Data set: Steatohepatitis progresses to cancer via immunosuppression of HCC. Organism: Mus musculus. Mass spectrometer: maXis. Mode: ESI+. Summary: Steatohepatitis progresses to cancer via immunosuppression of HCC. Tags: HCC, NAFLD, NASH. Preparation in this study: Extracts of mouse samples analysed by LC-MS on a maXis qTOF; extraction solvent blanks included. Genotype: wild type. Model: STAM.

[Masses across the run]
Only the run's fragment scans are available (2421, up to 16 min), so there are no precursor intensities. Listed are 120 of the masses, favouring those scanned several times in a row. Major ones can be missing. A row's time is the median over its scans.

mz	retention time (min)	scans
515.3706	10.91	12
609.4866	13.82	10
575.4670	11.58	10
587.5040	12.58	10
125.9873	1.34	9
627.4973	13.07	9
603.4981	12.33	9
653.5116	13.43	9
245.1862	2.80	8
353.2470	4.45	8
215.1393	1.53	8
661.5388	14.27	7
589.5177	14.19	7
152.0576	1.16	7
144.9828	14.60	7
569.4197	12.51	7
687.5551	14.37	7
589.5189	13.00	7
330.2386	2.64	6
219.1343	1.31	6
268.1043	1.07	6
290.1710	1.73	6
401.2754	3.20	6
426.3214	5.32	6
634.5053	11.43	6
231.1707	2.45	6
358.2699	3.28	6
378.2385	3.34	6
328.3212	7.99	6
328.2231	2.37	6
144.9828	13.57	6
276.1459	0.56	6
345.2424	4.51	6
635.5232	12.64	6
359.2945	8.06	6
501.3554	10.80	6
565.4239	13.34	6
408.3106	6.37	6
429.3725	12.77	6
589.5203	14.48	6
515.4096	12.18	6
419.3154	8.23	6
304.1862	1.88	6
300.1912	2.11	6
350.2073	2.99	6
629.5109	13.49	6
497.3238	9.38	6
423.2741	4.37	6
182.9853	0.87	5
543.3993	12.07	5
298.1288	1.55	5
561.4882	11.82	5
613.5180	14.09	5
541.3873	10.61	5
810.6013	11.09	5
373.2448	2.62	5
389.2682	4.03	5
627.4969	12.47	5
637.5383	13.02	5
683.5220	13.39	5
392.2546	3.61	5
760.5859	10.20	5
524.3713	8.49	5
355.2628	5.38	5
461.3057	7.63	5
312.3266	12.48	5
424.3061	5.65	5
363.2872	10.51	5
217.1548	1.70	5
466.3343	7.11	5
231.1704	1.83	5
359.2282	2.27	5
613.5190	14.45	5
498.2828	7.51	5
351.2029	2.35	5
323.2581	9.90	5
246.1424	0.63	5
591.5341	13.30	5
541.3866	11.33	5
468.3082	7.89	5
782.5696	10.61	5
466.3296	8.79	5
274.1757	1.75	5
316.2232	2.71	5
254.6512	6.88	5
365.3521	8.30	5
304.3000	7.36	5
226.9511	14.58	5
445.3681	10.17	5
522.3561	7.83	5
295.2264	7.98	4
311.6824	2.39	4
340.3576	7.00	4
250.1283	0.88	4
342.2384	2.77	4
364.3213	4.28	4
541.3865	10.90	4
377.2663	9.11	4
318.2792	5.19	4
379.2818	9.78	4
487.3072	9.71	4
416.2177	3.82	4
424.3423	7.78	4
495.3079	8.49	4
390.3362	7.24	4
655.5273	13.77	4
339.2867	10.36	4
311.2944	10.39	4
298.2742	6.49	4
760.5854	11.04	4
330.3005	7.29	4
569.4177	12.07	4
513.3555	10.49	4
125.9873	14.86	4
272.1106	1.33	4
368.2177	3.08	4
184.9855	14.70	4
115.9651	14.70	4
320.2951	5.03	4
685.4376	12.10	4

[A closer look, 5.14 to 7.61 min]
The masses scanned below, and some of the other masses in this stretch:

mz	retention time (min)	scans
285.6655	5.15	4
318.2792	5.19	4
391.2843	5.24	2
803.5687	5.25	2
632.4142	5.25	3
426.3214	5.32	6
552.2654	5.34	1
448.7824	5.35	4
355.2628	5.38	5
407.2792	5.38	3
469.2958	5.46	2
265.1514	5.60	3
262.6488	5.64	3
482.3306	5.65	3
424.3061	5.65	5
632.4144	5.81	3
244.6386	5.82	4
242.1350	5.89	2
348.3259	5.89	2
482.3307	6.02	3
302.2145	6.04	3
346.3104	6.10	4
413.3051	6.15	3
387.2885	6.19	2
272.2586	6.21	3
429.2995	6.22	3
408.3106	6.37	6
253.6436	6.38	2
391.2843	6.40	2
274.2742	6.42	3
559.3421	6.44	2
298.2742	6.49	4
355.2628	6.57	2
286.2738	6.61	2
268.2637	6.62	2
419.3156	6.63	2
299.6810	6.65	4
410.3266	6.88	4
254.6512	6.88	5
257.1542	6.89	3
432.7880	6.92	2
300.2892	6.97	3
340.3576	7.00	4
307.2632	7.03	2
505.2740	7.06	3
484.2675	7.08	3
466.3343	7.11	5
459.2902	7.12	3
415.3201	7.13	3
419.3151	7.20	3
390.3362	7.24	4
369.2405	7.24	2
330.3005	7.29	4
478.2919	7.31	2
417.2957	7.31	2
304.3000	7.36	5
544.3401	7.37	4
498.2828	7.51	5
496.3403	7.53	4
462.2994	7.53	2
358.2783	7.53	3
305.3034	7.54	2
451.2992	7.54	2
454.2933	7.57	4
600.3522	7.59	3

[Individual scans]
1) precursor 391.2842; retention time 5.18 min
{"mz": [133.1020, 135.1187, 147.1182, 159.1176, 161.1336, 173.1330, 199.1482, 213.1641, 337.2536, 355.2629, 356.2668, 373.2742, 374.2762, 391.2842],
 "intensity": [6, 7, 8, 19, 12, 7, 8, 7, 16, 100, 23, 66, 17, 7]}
The ion is C24H39O4+. (p = 1.00). Likely class: Steroids and steroid derivatives.
Peaks:
  391.2842 precursor
  373.2742 C24H37O3+ (loss of H2O)
  355.2629 C24H35O2+ (loss of 2 H2O)
  337.2536 C24H33O+ (loss of 3 H2O)
  213.1641 C16H21+ (loss of C8H18O4)
  199.1482 C15H19+ (loss of C9H20O4)
  173.1330 C13H17+
  161.1336 C12H17+
  159.1176 C12H15+
  147.1182 C11H15+
  133.1020 C10H13+

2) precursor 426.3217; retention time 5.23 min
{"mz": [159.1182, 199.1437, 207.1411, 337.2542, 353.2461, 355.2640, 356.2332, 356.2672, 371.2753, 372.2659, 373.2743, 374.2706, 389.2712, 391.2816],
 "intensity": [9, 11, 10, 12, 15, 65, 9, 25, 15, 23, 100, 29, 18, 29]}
The ion is C24H44NO5+. (p = 1.00). Likely class: Steroids and steroid derivatives.
Peaks:
  374.2706 C23H36NO3+
  373.2743 C24H37O3+ (loss of 2 H2O + NH3)
  372.2659 C24H36O3+•
  355.2640 C24H35O2+
  337.2542 C24H33O+
  159.1182 C12H15+

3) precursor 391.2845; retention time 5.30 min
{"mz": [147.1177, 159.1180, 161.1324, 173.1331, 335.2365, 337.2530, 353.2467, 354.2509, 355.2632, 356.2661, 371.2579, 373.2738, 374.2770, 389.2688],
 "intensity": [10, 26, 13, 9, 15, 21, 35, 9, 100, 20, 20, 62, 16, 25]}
The ion is C24H39O4+. (p = 1.00). Likely class: Steroids and steroid derivatives.
Peaks:
  373.2738 C24H37O3+ (loss of H2O)
  355.2632 C24H35O2+ (loss of 2 H2O)
  337.2530 C24H33O+ (loss of 3 H2O)
  173.1331 C13H17+
  161.1324 C12H17+
  159.1180 C12H15+
  147.1177 C11H15+

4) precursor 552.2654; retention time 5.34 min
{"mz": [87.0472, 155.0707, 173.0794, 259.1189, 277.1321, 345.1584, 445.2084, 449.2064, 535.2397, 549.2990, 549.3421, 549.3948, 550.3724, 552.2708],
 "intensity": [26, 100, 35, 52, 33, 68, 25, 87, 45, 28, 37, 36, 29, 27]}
Precursor loses NH3 to 535.2397. No formula scored well. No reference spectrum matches.

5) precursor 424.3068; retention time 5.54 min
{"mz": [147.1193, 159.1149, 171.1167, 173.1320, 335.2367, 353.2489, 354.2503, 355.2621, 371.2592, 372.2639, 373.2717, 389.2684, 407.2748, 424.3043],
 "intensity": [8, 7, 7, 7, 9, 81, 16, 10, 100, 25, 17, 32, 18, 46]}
The ion is C24H42NO5+. (p = 1.00). Likely class: Steroids and steroid derivatives.
Candidates for C24H38O5 [M+NH4]+, with the chance of each:
  25% 3-alpha-7-beta-12-keto, CC(CCC(=O)O)C1CCC2C3C(O)CC4CC(O)CCC4(C)C3CC(=O)C12C
  16% 7-Ketodeoxycholic acid, CC(CCC(=O)O)C1CCC2C3C(=O)CC4CC(O)CCC4(C)C3CC(O)C12C
  9% 3beta,7alpha,12alpha-Trihydroxychol-5-en-24-oic Acid, CC(CCC(=O)O)C1CCC2C3C(O)C=C4CC(O)CCC4(C)C3CC(O)C12C
  7% 3-Dehydrocholic acid, CC(CCC(=O)O)C1CCC2C3C(O)CC4CC(=O)CCC4(C)C3CC(O)C12C
  43% none of these
Peaks:
  389.2684 C24H37O4+ (loss of H2O + NH3)
  371.2592 C24H35O3+ (loss of 2 H2O + NH3)
  353.2489 C24H33O2+
  335.2367 C24H31O+
  171.1167 C13H15+

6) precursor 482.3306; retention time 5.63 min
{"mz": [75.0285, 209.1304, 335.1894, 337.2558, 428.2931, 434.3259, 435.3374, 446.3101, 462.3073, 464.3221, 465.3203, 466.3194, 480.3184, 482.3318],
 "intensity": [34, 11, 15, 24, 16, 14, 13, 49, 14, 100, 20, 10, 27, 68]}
C27H48NO4S+; most likely C27H47NO4S as [M+H]+. No structure assigned. (p = 0.92). Likely class: Steroids and steroid derivatives.
Candidates for C27H47NO4S [M+H]+, with the chance of each:
  26% CSCCNC(=O)CCC(C)C1CCC2C3C(O)C(O)C4CC(O)CCC4(C)C3CCC12C
  11% CSCCNC(=O)CCC(C)C1CCC2C3C(O)CC4CC(O)CCC4(C)C3CC(O)C12C
  7% CSCCNC1CCC2(C)C(C1)CC(O)C1C2CC(O)C2(C)C(C(C)CCC(=O)O)CCC12
  56% none of these
Peaks:
  482.3318 precursor
  464.3221 C27H46NO3S+ (loss of H2O)
  446.3101 C27H44NO2S+ (loss of 2 H2O)
  435.3374 C26H45NO4+•
  434.3259 C26H44NO4+ (loss of CH4S)
  337.2558 C21H37OS+ (loss of C6H11NO3)

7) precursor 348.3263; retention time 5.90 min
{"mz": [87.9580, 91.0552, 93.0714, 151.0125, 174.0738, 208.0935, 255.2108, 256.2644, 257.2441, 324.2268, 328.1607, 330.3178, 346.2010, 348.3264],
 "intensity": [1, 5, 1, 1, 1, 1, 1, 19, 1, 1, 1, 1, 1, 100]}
The ion is C23H42NO+. (p = 0.98). Likely class: Benzene and substituted derivatives.
Peaks:
  348.3264 precursor
  330.3178 C23H40N+ (loss of H2O)
  256.2644 C16H34NO+ (loss of C7H8)
  91.0552 C7H7+

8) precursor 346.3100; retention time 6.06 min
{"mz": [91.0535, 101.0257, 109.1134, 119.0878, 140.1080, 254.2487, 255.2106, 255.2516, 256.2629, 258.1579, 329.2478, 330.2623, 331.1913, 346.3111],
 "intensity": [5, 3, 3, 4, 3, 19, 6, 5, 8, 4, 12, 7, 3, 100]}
Best ion formula, uncertain: C23H40NO+.

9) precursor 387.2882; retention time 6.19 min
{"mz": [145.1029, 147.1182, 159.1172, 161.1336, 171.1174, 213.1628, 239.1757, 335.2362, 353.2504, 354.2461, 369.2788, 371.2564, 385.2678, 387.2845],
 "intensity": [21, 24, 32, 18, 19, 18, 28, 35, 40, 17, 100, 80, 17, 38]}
The ion is C25H39O3+. (p = 0.98).
Peaks:
  369.2788 C25H37O2+ (loss of H2O)
  353.2504 C24H33O2+
  335.2362 C24H31O+
  171.1174 C13H15+
  161.1336 C12H17+
  159.1172 C12H15+
  147.1182 C11H15+

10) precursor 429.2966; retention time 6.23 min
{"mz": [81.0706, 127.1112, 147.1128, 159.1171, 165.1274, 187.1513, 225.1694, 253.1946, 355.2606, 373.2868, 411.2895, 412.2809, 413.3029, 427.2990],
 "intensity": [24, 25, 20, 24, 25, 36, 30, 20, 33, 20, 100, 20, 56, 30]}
By mass alone: 159.1171 C12H15+, 147.1128 C6H15N2O2+, 81.0706 C6H9+. No formula scored well. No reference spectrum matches.

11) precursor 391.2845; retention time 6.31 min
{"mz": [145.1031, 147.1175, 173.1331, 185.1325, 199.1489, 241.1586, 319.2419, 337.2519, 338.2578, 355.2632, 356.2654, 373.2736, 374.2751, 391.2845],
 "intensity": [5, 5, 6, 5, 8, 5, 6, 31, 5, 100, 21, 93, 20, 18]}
The ion is C24H39O4+. (p = 1.00). Likely class: Steroids and steroid derivatives.
Peaks:
  391.2845 precursor
  373.2736 C24H37O3+ (loss of H2O)
  355.2632 C24H35O2+ (loss of 2 H2O)
  337.2519 C24H33O+ (loss of 3 H2O)
  319.2419 C24H31+
  199.1489 C15H19+ (loss of C9H20O4)
  185.1325 C14H17+
  173.1331 C13H17+
  147.1175 C11H15+

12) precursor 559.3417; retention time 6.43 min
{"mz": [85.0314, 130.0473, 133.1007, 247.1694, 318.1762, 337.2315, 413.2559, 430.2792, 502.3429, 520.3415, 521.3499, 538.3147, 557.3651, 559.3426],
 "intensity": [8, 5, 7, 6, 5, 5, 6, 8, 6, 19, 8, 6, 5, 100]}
By mass alone: 133.1007 C10H13+. No formula scored well. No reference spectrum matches.

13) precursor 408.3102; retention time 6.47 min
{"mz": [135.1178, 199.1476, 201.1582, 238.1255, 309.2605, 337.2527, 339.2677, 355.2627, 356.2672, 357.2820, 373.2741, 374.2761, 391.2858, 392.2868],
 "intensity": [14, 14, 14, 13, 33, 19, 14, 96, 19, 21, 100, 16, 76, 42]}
C24H42NO4+; most likely C24H38O4 as [M+NH4]+. No structure assigned. (p = 0.91). Likely class: Steroids and steroid derivatives.
Candidates for C24H38O4 [M+NH4]+, with the chance of each:
  10% 3a,7k-chenodeoxy-cholic-acid, CC(CCC(=O)O)C1CCC2C3C(=O)CC4CC(O)CCC4(C)C3CCC12C
  9% 12-Ketolithocholic acid, CC(CCC(=O)O)C1CCC2C3CCC4CC(O)CCC4(C)C3CC(=O)C12C
  8% 7beta-Hydroxy-12-oxo-5beta-cholan-24-oic Acid, CC(CCC(=O)O)C1CCC2C3C(O)CC4CCCCC4(C)C3CC(=O)C12C
  73% none of these
Peaks:
  391.2858 C24H39O4+ (loss of NH3)
  373.2741 C24H37O3+ (loss of H2O + NH3)
  355.2627 C24H35O2+ (loss of 2 H2O + NH3)
  337.2527 C24H33O+
  135.1178 C10H15+

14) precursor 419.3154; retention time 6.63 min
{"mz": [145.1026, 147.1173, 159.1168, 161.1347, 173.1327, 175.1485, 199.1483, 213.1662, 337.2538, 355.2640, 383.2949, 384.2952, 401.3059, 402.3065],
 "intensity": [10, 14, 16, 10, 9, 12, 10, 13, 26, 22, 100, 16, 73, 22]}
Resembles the [M+H]+ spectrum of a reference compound (COC(=O)CCC(C)C1CCC2C3CC(=O)C4CC(O)CCC4(C)C3CCC12C, m/z 405.2999); the precursor differs by +CH2. So [M+H]+ of C26H42O4. Treat the relationship as a lead only.
Peaks:
  401.3059 C26H41O3+ (loss of H2O)
  383.2949 C26H39O2+ (loss of 2 H2O)
  355.2640 C24H35O2+
  337.2538 C24H33O+
  199.1483 C15H19+
  175.1485 C13H19+
  173.1327 C13H17+
  159.1168 C12H15+
  147.1173 C11H15+
  145.1026 C11H13+

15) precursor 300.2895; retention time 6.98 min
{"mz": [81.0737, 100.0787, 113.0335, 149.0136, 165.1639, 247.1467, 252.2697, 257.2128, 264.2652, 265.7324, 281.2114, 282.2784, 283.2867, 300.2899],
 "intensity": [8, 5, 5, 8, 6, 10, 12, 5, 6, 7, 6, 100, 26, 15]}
C18H38NO2+; most likely C18H37NO2 as [M+H]+. No structure assigned.

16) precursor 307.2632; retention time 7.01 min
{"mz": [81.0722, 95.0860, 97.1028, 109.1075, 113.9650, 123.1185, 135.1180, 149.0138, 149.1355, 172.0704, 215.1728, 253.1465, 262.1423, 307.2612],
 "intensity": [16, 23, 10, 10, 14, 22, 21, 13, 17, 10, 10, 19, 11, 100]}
By mass alone: 135.1180 C10H15+, 95.0860 C7H11+. No formula scored well. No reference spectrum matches.

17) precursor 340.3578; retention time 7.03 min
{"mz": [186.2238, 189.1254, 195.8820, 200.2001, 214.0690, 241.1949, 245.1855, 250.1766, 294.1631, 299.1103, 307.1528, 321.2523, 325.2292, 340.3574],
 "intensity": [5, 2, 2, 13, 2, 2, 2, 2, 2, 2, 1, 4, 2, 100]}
No formula scored well. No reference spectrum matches.

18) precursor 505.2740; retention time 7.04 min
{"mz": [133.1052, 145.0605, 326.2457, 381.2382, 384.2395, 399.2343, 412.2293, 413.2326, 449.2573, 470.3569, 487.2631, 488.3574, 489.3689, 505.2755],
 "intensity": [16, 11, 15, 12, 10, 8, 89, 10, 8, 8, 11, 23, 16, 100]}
By mass alone: 145.0605 C5H9N2O3+. Candidate ion formulas, none certain: C27H41N2O5S+, score 0.11. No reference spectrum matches.

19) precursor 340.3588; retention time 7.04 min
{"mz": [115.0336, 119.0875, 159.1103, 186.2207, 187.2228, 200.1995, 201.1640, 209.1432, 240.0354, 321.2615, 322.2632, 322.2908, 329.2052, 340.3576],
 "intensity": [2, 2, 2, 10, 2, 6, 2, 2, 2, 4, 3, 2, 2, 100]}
No formula scored well. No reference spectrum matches.

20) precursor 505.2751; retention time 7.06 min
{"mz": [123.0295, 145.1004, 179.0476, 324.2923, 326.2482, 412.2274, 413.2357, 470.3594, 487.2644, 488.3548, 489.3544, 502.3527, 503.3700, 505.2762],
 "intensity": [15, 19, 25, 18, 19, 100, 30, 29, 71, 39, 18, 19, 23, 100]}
No formula scored well. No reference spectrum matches.

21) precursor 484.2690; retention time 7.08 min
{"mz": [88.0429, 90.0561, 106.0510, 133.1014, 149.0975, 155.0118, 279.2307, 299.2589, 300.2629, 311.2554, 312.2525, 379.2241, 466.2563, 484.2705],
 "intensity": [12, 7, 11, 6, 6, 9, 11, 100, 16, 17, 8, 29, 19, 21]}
A weak lead: LPS 15:0, C21H42NO9P, [M+H]+. This scan alone may not settle the call. (p = 0.60).
Peaks:
  484.2705 precursor
  466.2563 C21H41NO8P+ (loss of H2O)
  379.2241 C18H36O6P+ (loss of C3H7NO3)
  299.2589 C18H35O3+ (loss of C3H8NO6P)
  155.0118 C3H8O5P+
  149.0975 C10H13O+
  133.1014 C10H13+
  106.0510 C3H8NO3+
  90.0561 C3H8NO2+

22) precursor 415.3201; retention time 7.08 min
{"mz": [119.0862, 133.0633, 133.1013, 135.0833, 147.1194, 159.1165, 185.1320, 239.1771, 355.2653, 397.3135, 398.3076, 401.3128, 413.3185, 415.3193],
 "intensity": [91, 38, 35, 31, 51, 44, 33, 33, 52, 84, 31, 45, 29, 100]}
The ion is C27H43O3+.

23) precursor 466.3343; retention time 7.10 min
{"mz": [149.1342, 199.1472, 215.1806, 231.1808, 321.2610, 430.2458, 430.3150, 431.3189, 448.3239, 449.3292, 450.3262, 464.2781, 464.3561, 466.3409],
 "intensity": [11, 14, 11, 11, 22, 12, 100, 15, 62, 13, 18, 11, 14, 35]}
The ion is C27H48NO3S+. (p = 0.94).
Candidates for C27H47NO3S [M+H]+, with the chance of each:
  19% CSCCNC(=O)CCC(C)C1CCC2C3CCC4CC(O)CCC4(C)C3CC(O)C12C
  19% CSCCNC(=O)CCC(C)C1CCC2C3C(O)CC4CC(O)CCC4(C)C3CCC12C
  62% none of these
Peaks:
  466.3409 precursor
  448.3239 C27H46NO2S+ (loss of H2O)
  430.3150 C27H44NOS+ (loss of 2 H2O)
  321.2610 C21H37S+ (loss of C6H11NO3)
  215.1806 C16H23+

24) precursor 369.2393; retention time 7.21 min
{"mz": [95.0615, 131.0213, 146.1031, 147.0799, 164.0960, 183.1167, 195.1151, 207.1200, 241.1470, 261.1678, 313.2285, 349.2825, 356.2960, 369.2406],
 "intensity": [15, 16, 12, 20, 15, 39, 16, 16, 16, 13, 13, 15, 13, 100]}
By mass alone: 95.0615 C5H7N2+. No formula scored well. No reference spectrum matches.

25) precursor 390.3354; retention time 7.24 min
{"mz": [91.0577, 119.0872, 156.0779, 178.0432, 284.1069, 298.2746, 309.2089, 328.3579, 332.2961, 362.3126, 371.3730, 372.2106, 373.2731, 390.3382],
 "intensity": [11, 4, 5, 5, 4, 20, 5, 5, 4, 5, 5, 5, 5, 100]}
Best ion formula, uncertain: C25H44NO2+. This scan alone may not settle the call.

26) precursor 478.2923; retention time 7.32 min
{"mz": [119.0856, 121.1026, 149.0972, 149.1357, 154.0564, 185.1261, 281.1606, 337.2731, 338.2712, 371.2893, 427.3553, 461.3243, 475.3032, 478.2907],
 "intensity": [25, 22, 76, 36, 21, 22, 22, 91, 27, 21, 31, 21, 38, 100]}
Lipid: LPE 18:2 (C23H44NO7P, [M+H]+).
Peaks:
  478.2907 precursor
  338.2712 C20H36NO3+ (loss of C3H9O4P)
  337.2731 C21H37O3+ (loss of C2H8NO4P)
  149.0972 C10H13O+
  119.0856 C9H11+

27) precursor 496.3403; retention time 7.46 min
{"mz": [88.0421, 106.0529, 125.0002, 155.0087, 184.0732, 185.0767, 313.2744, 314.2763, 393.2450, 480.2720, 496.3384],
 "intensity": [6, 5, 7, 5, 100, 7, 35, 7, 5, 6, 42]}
The ion is C24H51NO7P+. (p = 1.00). Likely class: Glycerophospholipids.
Peaks:
  496.3384 precursor
  313.2744 C19H37O3+ (loss of C5H14NO4P)
  184.0732 C5H15NO4P+
  125.0002 C2H6O4P+

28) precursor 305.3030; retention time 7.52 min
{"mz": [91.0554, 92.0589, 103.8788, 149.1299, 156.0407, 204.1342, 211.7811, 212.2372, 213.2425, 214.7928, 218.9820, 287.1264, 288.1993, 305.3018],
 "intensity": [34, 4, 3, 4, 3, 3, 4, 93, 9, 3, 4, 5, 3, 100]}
Benzododecinium, CCCCCCCCCCCC[N+](C)(C)Cc1ccccc1 or a close isomer (C21H38N, [M]+). (p = 0.92) Likely class: Benzene and substituted derivatives. The selected precursor is its M+1 isotope peak.

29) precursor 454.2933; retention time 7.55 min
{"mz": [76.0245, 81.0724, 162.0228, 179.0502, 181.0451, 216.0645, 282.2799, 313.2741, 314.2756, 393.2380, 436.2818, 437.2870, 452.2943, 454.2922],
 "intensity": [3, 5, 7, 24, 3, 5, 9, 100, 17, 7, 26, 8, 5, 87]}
[M+H]+ of LPE 16:0, C21H44NO7P (rule-based lipid annotation).
Peaks:
  454.2922 precursor
  436.2818 C21H43NO6P+ (loss of H2O)
  313.2741 C19H37O3+ (loss of C2H8NO4P)
  282.2799 C18H36NO+ (loss of C3H9O6P)
  216.0645 C5H15NO6P+

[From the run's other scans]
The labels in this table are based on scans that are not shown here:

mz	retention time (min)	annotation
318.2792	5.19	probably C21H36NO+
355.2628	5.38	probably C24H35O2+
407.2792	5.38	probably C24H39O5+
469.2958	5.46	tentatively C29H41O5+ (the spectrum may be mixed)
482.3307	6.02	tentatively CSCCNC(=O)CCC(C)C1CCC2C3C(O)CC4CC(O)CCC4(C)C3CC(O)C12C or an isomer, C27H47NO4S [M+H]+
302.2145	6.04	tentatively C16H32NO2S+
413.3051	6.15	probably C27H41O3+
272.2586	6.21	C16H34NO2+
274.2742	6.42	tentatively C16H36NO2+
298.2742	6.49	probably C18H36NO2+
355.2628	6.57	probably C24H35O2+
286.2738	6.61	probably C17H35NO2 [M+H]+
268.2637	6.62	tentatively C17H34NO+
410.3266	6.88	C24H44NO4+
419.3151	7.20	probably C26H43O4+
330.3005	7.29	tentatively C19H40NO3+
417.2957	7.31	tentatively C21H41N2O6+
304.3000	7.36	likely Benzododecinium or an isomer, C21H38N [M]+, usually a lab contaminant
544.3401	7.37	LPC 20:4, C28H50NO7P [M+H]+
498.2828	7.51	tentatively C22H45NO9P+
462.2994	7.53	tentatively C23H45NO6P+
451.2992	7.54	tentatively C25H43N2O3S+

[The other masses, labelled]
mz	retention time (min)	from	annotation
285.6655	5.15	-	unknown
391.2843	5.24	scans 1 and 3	C24H39O4+
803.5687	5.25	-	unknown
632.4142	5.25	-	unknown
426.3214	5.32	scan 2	C24H44NO5+
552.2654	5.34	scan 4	unknown
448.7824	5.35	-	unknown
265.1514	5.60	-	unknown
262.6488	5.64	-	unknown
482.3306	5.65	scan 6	probably C27H47NO4S [M+H]+
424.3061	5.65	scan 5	C24H42NO5+
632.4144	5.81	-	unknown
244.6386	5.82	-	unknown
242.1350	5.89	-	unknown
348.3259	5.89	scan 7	C23H42NO+
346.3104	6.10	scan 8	tentatively C23H40NO+
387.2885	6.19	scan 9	C25H39O3+
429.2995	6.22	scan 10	unknown
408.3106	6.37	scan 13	probably C24H38O4 [M+NH4]+
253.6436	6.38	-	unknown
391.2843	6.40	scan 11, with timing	probably [M+H]+ of the molecule that gives 408.3106 (C24H38O4)
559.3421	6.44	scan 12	unknown
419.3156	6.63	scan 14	probably C26H42O4 [M+H]+
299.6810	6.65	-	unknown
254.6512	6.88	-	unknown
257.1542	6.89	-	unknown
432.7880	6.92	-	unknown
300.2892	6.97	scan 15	probably C18H37NO2 [M+H]+
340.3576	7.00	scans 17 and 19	unknown
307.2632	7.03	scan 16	unknown
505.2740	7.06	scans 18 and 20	unknown
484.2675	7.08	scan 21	tentatively LPS 15:0, C21H42NO9P [M+H]+
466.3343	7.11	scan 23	C27H48NO3S+
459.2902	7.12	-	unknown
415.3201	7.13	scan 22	probably C27H43O3+
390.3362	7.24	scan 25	tentatively C25H44NO2+
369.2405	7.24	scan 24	unknown
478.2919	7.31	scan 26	LPE 18:2, C23H44NO7P [M+H]+
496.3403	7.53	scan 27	C24H51NO7P+
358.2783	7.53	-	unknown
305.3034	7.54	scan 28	perhaps an isotope peak of C21H38N+
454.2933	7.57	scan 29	LPE 16:0, C21H44NO7P [M+H]+
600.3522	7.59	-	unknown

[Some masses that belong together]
- At 6.37 min, 2 masses probably come from one molecule, C24H38O4: 408.3106 [M+NH4]+ and 391.2843 [M+H]+.